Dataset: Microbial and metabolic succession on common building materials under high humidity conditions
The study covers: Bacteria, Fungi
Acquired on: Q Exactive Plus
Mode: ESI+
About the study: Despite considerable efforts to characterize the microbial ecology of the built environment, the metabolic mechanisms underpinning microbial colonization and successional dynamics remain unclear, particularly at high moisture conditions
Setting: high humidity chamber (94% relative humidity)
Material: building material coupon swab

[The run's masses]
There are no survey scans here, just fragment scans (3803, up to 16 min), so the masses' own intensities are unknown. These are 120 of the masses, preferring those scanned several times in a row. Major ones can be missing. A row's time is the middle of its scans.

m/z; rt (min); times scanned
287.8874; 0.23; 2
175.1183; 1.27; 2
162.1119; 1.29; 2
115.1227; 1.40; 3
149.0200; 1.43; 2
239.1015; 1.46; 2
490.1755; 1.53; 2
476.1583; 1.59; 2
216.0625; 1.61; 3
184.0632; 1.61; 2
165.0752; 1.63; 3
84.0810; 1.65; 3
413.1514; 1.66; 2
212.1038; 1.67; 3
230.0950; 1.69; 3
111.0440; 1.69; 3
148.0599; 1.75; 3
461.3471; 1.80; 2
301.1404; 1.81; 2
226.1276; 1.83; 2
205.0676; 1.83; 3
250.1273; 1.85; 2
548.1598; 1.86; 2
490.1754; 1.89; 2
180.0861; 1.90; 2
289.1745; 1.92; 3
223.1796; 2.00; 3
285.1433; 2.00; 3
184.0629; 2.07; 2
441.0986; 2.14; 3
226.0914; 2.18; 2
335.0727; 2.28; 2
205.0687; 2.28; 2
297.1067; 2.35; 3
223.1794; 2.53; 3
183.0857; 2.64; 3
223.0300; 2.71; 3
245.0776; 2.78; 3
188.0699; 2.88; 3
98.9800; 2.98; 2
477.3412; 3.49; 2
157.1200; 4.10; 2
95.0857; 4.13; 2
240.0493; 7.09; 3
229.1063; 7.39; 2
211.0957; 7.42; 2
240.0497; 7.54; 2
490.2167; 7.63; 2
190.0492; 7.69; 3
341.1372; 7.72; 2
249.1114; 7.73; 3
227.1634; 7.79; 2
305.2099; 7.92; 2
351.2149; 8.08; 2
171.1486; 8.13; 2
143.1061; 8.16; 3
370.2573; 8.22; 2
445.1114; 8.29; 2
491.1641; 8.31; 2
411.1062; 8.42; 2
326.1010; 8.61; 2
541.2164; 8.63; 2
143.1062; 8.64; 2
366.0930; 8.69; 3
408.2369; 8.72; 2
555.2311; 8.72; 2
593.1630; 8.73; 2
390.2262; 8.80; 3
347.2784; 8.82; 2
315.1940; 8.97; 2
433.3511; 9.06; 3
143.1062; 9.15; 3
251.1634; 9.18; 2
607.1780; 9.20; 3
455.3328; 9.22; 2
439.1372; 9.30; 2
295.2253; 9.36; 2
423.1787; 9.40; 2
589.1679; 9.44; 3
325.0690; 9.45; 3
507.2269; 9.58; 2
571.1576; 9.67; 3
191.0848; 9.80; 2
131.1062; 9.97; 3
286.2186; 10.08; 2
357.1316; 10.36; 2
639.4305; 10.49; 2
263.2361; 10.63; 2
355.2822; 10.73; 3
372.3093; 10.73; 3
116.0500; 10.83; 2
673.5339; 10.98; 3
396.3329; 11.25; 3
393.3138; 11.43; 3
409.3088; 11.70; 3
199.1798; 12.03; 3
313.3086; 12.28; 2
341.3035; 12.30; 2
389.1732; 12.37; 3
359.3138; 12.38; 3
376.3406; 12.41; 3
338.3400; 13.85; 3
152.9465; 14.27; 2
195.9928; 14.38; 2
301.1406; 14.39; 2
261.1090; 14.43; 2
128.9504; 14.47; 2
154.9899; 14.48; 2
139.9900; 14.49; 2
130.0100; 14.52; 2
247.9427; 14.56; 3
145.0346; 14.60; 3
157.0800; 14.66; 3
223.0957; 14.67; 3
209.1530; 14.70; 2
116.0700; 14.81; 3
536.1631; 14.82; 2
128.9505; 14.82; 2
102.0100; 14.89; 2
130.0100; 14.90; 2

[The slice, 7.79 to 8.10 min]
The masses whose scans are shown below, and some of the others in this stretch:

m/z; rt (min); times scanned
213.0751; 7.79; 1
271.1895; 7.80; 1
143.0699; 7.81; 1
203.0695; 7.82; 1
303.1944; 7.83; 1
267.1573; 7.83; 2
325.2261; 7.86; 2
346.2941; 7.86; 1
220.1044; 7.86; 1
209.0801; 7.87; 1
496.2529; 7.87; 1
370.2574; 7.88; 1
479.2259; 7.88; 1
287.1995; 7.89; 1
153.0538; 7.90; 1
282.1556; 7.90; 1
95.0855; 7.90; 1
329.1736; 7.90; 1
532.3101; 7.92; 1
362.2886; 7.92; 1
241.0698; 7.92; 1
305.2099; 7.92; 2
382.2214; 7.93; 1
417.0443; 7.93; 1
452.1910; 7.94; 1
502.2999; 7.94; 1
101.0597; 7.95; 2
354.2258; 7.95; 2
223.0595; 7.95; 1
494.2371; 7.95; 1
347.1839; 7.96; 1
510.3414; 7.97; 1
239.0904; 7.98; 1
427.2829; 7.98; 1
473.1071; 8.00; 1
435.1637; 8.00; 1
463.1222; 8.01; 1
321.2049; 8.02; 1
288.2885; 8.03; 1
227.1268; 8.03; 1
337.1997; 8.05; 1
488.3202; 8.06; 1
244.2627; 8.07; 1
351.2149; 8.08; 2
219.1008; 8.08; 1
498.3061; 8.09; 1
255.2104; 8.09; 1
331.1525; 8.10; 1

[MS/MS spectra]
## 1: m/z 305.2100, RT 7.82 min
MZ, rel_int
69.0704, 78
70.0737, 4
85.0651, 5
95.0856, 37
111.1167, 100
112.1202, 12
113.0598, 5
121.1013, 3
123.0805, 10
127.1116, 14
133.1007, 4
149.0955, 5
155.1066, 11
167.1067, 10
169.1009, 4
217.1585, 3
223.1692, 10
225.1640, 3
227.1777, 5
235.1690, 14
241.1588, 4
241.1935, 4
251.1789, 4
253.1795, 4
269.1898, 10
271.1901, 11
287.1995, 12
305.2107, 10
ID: The ion is C19H29O3+. (p = 1.00).
Assigned peaks:
305.2107 precursor
287.1995 C19H27O2+ loss of H2O
269.1898 C19H25O+ loss of 2 H2O
251.1789 C19H23+ loss of 3 H2O
235.1690 C15H23O2+ loss of C4H6O
223.1692 C14H23O2+ loss of C5H6O
167.1067 C10H15O2+
155.1066 C9H15O2+
149.0955 C10H13O+
127.1116 C8H15O+
123.0805 C8H11O+
113.0598 C6H9O2+
111.1167 C8H15+
95.0856 C7H11+
85.0651 C5H9O+
69.0704 C5H9+

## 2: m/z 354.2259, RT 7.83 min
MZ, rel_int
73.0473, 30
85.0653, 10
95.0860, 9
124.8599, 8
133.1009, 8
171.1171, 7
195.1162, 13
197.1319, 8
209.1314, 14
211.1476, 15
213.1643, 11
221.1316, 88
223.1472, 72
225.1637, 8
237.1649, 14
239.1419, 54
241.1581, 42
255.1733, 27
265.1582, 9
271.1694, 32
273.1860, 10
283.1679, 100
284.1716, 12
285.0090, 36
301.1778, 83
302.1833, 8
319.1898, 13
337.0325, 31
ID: Ion C19H32NO5+, likely [M+NH4]+ of C19H28O5; structure open. (p = 0.97).
Assigned peaks:
319.1898 C19H27O4+ loss of H2O + NH3
301.1778 C19H25O3+ loss of 2 H2O + NH3
283.1679 C19H23O2+
273.1860 C18H25O2+
271.1694 C18H23O2+
265.1582 C19H21O+
255.1733 C18H23O+
241.1581 C17H21O+
239.1419 C17H19O+
237.1649 C18H21+
225.1637 C17H21+
223.1472 C17H19+
221.1316 C17H17+
213.1643 C16H21+
211.1476 C16H19+
209.1314 C16H17+
171.1171 C13H15+
133.1009 C10H13+
95.0860 C7H11+
85.0653 C5H9O+

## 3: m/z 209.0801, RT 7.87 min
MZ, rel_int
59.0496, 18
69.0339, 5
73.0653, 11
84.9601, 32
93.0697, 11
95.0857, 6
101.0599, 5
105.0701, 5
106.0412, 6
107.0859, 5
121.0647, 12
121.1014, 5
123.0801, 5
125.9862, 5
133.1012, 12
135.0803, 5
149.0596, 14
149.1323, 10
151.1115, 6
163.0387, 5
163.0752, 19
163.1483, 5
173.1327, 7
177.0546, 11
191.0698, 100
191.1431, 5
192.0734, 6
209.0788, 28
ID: Ion C11H13O4+, likely [M+H]+ of C11H12O4; structure open. (p = 0.76).
Assigned peaks:
209.0788 precursor
191.0698 C11H11O3+ loss of H2O
177.0546 C10H9O3+ loss of CH4O
163.0752 C10H11O2+ loss of CH2O2
163.0387 C9H7O3+ loss of C2H6O
149.0596 C9H9O2+ loss of C2H4O2
135.0803 C9H11O+ loss of C2H2O3
123.0801 C8H11O+ loss of C3H2O3
121.1014 C9H13+ loss of C2O4
121.0647 C8H9O+ loss of C3H4O3
107.0859 C8H11+
105.0701 C8H9+
101.0599 C5H9O2+
95.0857 C7H11+
93.0697 C7H9+
73.0653 C4H9O+
69.0339 C4H5O+
59.0496 C3H7O+

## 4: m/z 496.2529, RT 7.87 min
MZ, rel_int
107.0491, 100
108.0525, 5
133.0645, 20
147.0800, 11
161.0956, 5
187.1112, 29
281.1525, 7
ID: Tentatively OCC1OC(OC(CCc2ccc(O)cc2)CC(O)CCc2ccc(O)cc2)C(O)C(O)C1O or a related isomer (C25H34O9, [M+NH4]+). (p = 0.52).
Assigned peaks:
187.1112 C13H15O+
161.0956 C11H13O+
147.0800 C10H11O+
133.0645 C9H9O+
107.0491 C7H7O+

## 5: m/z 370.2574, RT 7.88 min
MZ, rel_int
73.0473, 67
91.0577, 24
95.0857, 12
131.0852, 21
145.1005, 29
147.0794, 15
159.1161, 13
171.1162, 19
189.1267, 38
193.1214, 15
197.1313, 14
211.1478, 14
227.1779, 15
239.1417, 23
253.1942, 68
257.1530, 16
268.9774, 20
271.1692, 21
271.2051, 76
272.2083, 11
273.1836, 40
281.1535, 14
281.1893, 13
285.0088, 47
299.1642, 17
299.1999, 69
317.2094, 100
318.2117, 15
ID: Ion C20H36NO5+, likely [M+NH4]+ of C20H32O5; structure open. (p = 0.97).
Assigned peaks:
317.2094 C20H29O3+ loss of 2 H2O + NH3
299.1999 C20H27O2+
281.1893 C20H25O+
273.1836 C18H25O2+
271.2051 C19H27O+
271.1692 C18H23O2+
257.1530 C17H21O2+
253.1942 C19H25+
239.1417 C17H19O+
227.1779 C17H23+
197.1313 C15H17+
193.1214 C12H17O2+
189.1267 C13H17O+
171.1162 C13H15+
159.1161 C12H15+
147.0794 C10H11O+
145.1005 C11H13+
131.0852 C10H11+
95.0857 C7H11+

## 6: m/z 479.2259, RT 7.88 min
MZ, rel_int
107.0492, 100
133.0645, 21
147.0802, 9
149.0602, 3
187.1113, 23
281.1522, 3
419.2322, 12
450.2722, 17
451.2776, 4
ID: Appears at about the same time as scan 4, and the two masses fit one molecule, C25H34O9, as [M+NH4]+ there and [M+H]+ here. Tentatively OCC1OC(OC(CCc2ccc(O)cc2)CC(O)CCc2ccc(O)cc2)C(O)C(O)C1O or a related isomer (C25H34O9, [M+H]+). (p = 0.59).
Assigned peaks:
187.1113 C13H15O+
147.0802 C10H11O+
133.0645 C9H9O+
107.0492 C7H7O+

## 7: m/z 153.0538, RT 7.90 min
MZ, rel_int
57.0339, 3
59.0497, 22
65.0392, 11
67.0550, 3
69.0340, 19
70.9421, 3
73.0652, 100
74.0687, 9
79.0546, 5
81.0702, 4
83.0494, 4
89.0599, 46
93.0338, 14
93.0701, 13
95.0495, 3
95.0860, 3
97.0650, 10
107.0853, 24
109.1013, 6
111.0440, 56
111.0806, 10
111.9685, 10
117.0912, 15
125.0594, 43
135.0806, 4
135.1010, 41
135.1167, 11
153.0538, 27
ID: The ion is C8H9O3+.

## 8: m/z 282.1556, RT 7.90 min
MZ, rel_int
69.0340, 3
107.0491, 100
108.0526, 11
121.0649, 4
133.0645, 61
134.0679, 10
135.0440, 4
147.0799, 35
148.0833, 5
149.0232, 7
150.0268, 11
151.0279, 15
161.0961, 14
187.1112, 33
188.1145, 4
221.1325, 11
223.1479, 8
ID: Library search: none. No confident formula.

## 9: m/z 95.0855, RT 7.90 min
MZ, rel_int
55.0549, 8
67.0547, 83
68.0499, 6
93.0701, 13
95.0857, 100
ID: The ion is C7H11+. May be an in-source fragment. (p = 0.99).
Assigned peaks:
95.0857 precursor
67.0547 C5H7+ loss of C2H4
55.0549 C4H7+ loss of C3H4

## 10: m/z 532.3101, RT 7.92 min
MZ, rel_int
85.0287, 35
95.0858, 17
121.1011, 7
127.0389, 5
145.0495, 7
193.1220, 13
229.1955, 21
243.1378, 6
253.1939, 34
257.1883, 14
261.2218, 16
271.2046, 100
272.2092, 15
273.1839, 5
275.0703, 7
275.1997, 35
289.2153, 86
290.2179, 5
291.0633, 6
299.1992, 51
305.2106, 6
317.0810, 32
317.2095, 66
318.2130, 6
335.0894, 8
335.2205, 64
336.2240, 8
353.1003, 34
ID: Tentatively CC1(CCOC2OC(CO)C(O)C(O)C2O)CCC23OC2(C1)C(O)CC1C(C)(C(=O)O)CCCC13C or a related isomer (C26H42O10, [M+NH4]+). (p = 0.58).
Possible structures for C26H42O10 [M+NH4]+ (probability):
CC1(CCOC2OC(CO)C(O)C(O)C2O)CCC23OC2(C1)C(O)CC1C(C)(C(=O)O)CCCC13C, p=0.19
CC1(CCOC2OC(CO)C(O)C(O)C2O)CCC2(O)C(CC(=O)C3C(C)(C(=O)O)CCCC32C)C1, p=0.07
CC12CCC3C(CC(O)C4C(C)(C(=O)O)CCCC34C)(C1)OC2COC1OC(CO)C(O)C(O)C1O, p=0.06
something else, p=0.68
Assigned peaks:
335.2205 C20H31O4+
305.2106 C19H29O3+
289.2153 C19H29O2+
275.1997 C18H27O2+
275.0703 C18H11O3+
273.1839 C18H25O2+
271.2046 C19H27O+
261.2218 C18H29O+
257.1883 C18H25O+
253.1939 C19H25+
243.1378 C16H19O2+
229.1955 C17H25+
193.1220 C12H17O2+
145.0495 C6H9O4+
127.0389 C6H7O3+
121.1011 C9H13+
95.0858 C7H11+
85.0287 C4H5O2+

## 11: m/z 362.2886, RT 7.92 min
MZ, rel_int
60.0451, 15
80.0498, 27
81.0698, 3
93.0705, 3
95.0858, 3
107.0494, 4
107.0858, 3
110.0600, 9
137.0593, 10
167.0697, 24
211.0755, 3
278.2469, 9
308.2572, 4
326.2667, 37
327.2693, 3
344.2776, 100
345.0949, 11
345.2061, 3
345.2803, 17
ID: Ion C19H40NO5+, likely [M+H]+ of C19H39NO5; structure open. (p = 0.98).
Assigned peaks:
344.2776 C19H38NO4+ loss of H2O
278.2469 C18H32NO+
167.0697 C9H11O3+
137.0593 C8H9O2+
110.0600 C6H8NO+
107.0494 C7H7O+
80.0498 C5H6N+
60.0451 C2H6NO+

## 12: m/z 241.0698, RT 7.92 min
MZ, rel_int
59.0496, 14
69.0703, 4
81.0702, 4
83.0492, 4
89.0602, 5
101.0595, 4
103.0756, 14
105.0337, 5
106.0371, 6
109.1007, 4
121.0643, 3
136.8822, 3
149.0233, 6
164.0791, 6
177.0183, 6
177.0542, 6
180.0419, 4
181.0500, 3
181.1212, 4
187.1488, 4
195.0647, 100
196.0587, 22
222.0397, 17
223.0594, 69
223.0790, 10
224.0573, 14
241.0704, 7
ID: Ion C11H13O6+, likely [M+H]+ of C11H12O6; structure open. (p = 0.95).
Assigned peaks:
241.0704 precursor
223.0594 C11H11O5+ loss of H2O
195.0647 C10H11O4+ loss of CH2O2
177.0542 C10H9O3+ loss of CH2O2 + H2O
177.0183 C9H5O4+
149.0233 C8H5O3+ loss of C3H8O3
105.0337 C7H5O+
101.0595 C5H9O2+
89.0602 C4H9O2+
83.0492 C5H7O+
81.0702 C6H9+
59.0496 C3H7O+

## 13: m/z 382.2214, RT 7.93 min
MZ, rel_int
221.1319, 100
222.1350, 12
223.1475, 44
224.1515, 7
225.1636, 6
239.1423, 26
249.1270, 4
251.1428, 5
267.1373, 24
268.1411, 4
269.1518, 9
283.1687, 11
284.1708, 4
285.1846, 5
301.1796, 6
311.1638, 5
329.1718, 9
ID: Best ion formula, uncertain: C20H32NO6+. (p = 0.60).
Assigned peaks:
311.1638 C20H23O3+
301.1796 C19H25O3+
285.1846 C19H25O2+
283.1687 C19H23O2+
269.1518 C18H21O2+
267.1373 C18H19O2+
251.1428 C18H19O+
249.1270 C18H17O+
239.1423 C17H19O+
225.1636 C17H21+
223.1475 C17H19+
221.1319 C17H17+

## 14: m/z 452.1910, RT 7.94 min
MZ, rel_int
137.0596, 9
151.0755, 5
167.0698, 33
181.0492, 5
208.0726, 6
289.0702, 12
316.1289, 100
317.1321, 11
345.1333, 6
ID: Best ion formula, uncertain: C22H30NO9+. Another ion of the same compound would help confirm this. (p = 0.53).
Assigned peaks:
345.1333 C19H21O6+
316.1289 C18H20O5+•
289.0702 C15H13O6+
181.0492 C9H9O4+
167.0698 C9H11O3+
151.0755 C9H11O2+
137.0596 C8H9O2+

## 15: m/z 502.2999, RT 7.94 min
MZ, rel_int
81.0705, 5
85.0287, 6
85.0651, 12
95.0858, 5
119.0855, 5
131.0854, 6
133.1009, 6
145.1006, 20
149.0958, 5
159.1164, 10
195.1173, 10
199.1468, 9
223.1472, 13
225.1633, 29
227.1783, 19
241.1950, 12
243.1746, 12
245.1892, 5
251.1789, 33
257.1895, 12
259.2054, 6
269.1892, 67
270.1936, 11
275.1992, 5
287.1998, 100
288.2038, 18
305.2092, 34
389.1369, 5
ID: Best ion formula, uncertain: C25H44NO9+. This scan alone may not settle the call. (p = 0.63).
Assigned peaks:
305.2092 C19H29O3+
275.1992 C18H27O2+
269.1892 C19H25O+
259.2054 C18H27O+
257.1895 C18H25O+
251.1789 C19H23+
245.1892 C17H25O+
243.1746 C17H23O+
241.1950 C18H25+
227.1783 C17H23+
225.1633 C17H21+
223.1472 C17H19+
199.1468 C15H19+
195.1173 C15H15+
159.1164 C12H15+
149.0958 C10H13O+
145.1006 C11H13+
133.1009 C10H13+
131.0854 C10H11+
119.0855 C9H11+
95.0858 C7H11+
85.0651 C5H9O+
85.0287 C4H5O2+
81.0705 C6H9+

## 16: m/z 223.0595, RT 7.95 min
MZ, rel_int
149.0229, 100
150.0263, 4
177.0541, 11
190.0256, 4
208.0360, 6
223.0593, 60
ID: Comes out with scan 12, and the two masses fit one molecule, C11H12O6, as [M+H]+ there and [M+H-H2O]+ here. That would make the ion C11H11O5+.
Assigned peaks:
223.0593 precursor
177.0541 C10H9O3+ loss of CH2O2
149.0229 C8H5O3+ loss of C3H6O2

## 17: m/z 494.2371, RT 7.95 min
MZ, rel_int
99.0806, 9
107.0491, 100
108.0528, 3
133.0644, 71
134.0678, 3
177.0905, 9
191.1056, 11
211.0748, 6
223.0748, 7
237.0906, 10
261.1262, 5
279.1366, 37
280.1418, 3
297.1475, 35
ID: Ion C25H36NO9+, likely [M+NH4]+ of C25H32O9; structure open. (p = 0.99).
Assigned peaks:
297.1475 C19H21O3+
261.1262 C19H17O+
237.0906 C16H13O2+
223.0748 C15H11O2+
211.0748 C14H11O2+
191.1056 C12H15O2+
177.0905 C11H13O2+
133.0644 C9H9O+
107.0491 C7H7O+
99.0806 C6H11O+

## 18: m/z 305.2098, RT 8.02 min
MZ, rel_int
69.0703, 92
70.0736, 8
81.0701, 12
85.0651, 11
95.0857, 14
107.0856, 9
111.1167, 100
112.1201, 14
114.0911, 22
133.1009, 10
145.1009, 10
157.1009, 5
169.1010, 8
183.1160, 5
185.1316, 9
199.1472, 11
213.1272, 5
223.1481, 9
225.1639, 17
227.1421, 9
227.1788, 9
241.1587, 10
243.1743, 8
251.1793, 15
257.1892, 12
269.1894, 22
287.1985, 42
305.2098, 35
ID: Ion C19H29O3+, likely [M+H]+ of C19H28O3; structure open. (p = 0.93).
Assigned peaks:
305.2098 precursor
269.1894 C19H25O+ loss of 2 H2O
257.1892 C18H25O+ loss of CH4O2
251.1793 C19H23+ loss of 3 H2O
243.1743 C17H23O+ loss of C2H6O2
241.1587 C17H21O+
227.1788 C17H23+ loss of C2H6O3
227.1421 C16H19O+
225.1639 C17H21+
223.1481 C17H19+
199.1472 C15H19+
185.1316 C14H17+
157.1009 C12H13+
145.1009 C11H13+
133.1009 C10H13+
111.1167 C8H15+
107.0856 C8H11+
95.0857 C7H11+
85.0651 C5H9O+
81.0701 C6H9+
69.0703 C5H9+

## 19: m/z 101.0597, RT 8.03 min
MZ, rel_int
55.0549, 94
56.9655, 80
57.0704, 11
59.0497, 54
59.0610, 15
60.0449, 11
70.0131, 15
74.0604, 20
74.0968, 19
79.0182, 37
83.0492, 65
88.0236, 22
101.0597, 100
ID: Ion C5H9O2+, likely [M+H]+ of C5H8O2; structure open. (p = 0.95).
Possible structures for C5H8O2 [M+H]+ (probability):
Acetylacetone, CC(=O)CC(C)=O, p=0.11
Gamma-Valerolactone, CC1CCC(=O)O1, p=0.04
3,3-Dimethylacrylic acid, CC(C)=CC(=O)O, p=0.04
Glutaraldehyde, O=CCCCC=O, p=0.04
Tiglic acid, CC=C(C)C(=O)O, p=0.03
something else, p=0.74
Assigned peaks:
101.0597 precursor
83.0492 C5H7O+ loss of H2O
59.0497 C3H7O+ loss of C2H2O
57.0704 C4H9+ loss of CO2
55.0549 C4H7+ loss of CH2O2

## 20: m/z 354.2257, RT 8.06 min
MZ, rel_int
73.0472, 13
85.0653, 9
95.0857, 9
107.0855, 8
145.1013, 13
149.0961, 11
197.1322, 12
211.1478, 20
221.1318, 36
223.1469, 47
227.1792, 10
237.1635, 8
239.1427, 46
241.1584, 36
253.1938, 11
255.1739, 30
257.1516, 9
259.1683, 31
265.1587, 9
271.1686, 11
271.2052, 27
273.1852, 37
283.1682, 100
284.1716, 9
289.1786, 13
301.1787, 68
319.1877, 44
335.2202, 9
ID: Ion C19H32NO5+, likely [M+NH4]+ of C19H28O5; structure open. (p = 0.99).
Assigned peaks:
301.1787 C19H25O3+ loss of 2 H2O + NH3
289.1786 C18H25O3+
283.1682 C19H23O2+
273.1852 C18H25O2+
271.1686 C18H23O2+
265.1587 C19H21O+
259.1683 C17H23O2+
255.1739 C18H23O+
241.1584 C17H21O+
239.1427 C17H19O+
237.1635 C18H21+
227.1792 C17H23+
223.1469 C17H19+
221.1318 C17H17+
211.1478 C16H19+
149.0961 C10H13O+
145.1013 C11H13+
107.0855 C8H11+
95.0857 C7H11+
85.0653 C5H9O+

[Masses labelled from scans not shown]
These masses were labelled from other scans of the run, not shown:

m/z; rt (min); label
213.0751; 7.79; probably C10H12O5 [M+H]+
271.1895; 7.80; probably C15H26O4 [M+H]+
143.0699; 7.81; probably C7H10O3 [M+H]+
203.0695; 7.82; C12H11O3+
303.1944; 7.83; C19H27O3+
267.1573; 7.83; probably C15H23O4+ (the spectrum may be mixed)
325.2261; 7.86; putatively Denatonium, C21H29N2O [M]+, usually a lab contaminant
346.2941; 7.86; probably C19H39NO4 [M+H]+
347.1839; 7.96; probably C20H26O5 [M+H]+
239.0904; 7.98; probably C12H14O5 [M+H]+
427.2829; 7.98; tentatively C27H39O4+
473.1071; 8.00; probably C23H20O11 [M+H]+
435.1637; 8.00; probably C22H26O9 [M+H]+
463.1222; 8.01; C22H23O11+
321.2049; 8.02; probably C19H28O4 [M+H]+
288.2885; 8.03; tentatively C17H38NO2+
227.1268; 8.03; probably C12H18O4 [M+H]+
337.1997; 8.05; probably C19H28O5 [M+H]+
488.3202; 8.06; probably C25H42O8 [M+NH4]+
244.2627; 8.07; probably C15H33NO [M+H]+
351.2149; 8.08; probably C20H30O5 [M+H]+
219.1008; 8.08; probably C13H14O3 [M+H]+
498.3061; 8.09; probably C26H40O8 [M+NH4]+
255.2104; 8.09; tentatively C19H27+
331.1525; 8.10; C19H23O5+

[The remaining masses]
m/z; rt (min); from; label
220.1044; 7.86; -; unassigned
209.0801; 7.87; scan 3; probably C11H12O4 [M+H]+
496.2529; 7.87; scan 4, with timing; probably [M+NH4]+ of the molecule that gives 479.2259 (C25H34O9)
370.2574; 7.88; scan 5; probably C20H32O5 [M+NH4]+
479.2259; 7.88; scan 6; tentatively OCC1OC(OC(CCc2ccc(O)cc2)CC(O)CCc2ccc(O)cc2)C(O)C(O)C1O or an isomer, C25H34O9 [M+H]+
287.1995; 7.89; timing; probably [M+H-H2O]+ of the molecule that gives 305.2099 (C19H28O3)
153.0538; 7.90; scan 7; probably C8H9O3+
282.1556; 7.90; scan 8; unassigned
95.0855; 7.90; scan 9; C7H11+
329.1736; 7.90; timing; probably [M+H-H2O]+ of the molecule that gives 347.1839 (C20H26O5)
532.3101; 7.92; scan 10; tentatively CC1(CCOC2OC(CO)C(O)C(O)C2O)CCC23OC2(C1)C(O)CC1C(C)(C(=O)O)CCCC13C or an isomer, C26H42O10 [M+NH4]+
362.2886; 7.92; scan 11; probably C19H39NO5 [M+H]+
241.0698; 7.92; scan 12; probably C11H12O6 [M+H]+
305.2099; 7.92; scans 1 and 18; probably C19H28O3 [M+H]+
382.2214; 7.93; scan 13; tentatively C20H32NO6+
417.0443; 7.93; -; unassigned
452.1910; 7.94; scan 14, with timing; probably [M+NH4]+ of the molecule that gives 435.1637 (C22H26O9)
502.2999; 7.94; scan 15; tentatively C25H44NO9+
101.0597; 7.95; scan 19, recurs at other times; probably C5H8O2 [M+H]+ (perhaps background, or a peak's tail)
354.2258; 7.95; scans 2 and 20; probably C19H28O5 [M+NH4]+
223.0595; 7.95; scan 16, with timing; probably [M+H-H2O]+ of the molecule that gives 241.0698 (C11H12O6)
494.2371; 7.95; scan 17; probably C25H32O9 [M+NH4]+
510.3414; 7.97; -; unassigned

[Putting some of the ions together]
- At 7.88 min, 2 masses probably come from one molecule, tentatively OCC1OC(OC(CCc2ccc(O)cc2)CC(O)CCc2ccc(O)cc2)C(O)C(O)C1O or an isomer (C25H34O9): 479.2259 [M+H]+ and 496.2529 [M+NH4]+.
- At 7.92 min, 2 masses probably come from one molecule, C11H12O6: 241.0698 [M+H]+ and 223.0595 [M+H-H2O]+.
- At 7.92 min, 2 masses probably come from one molecule, C19H28O3: 305.2099 [M+H]+ and 287.1995 [M+H-H2O]+.
- At 7.96 min, 2 masses probably come from one molecule, C20H26O5: 347.1839 [M+H]+ and 329.1736 [M+H-H2O]+.
- At 8.00 min, 2 masses probably come from one molecule, C22H26O9: 435.1637 [M+H]+ and 452.1910 [M+NH4]+.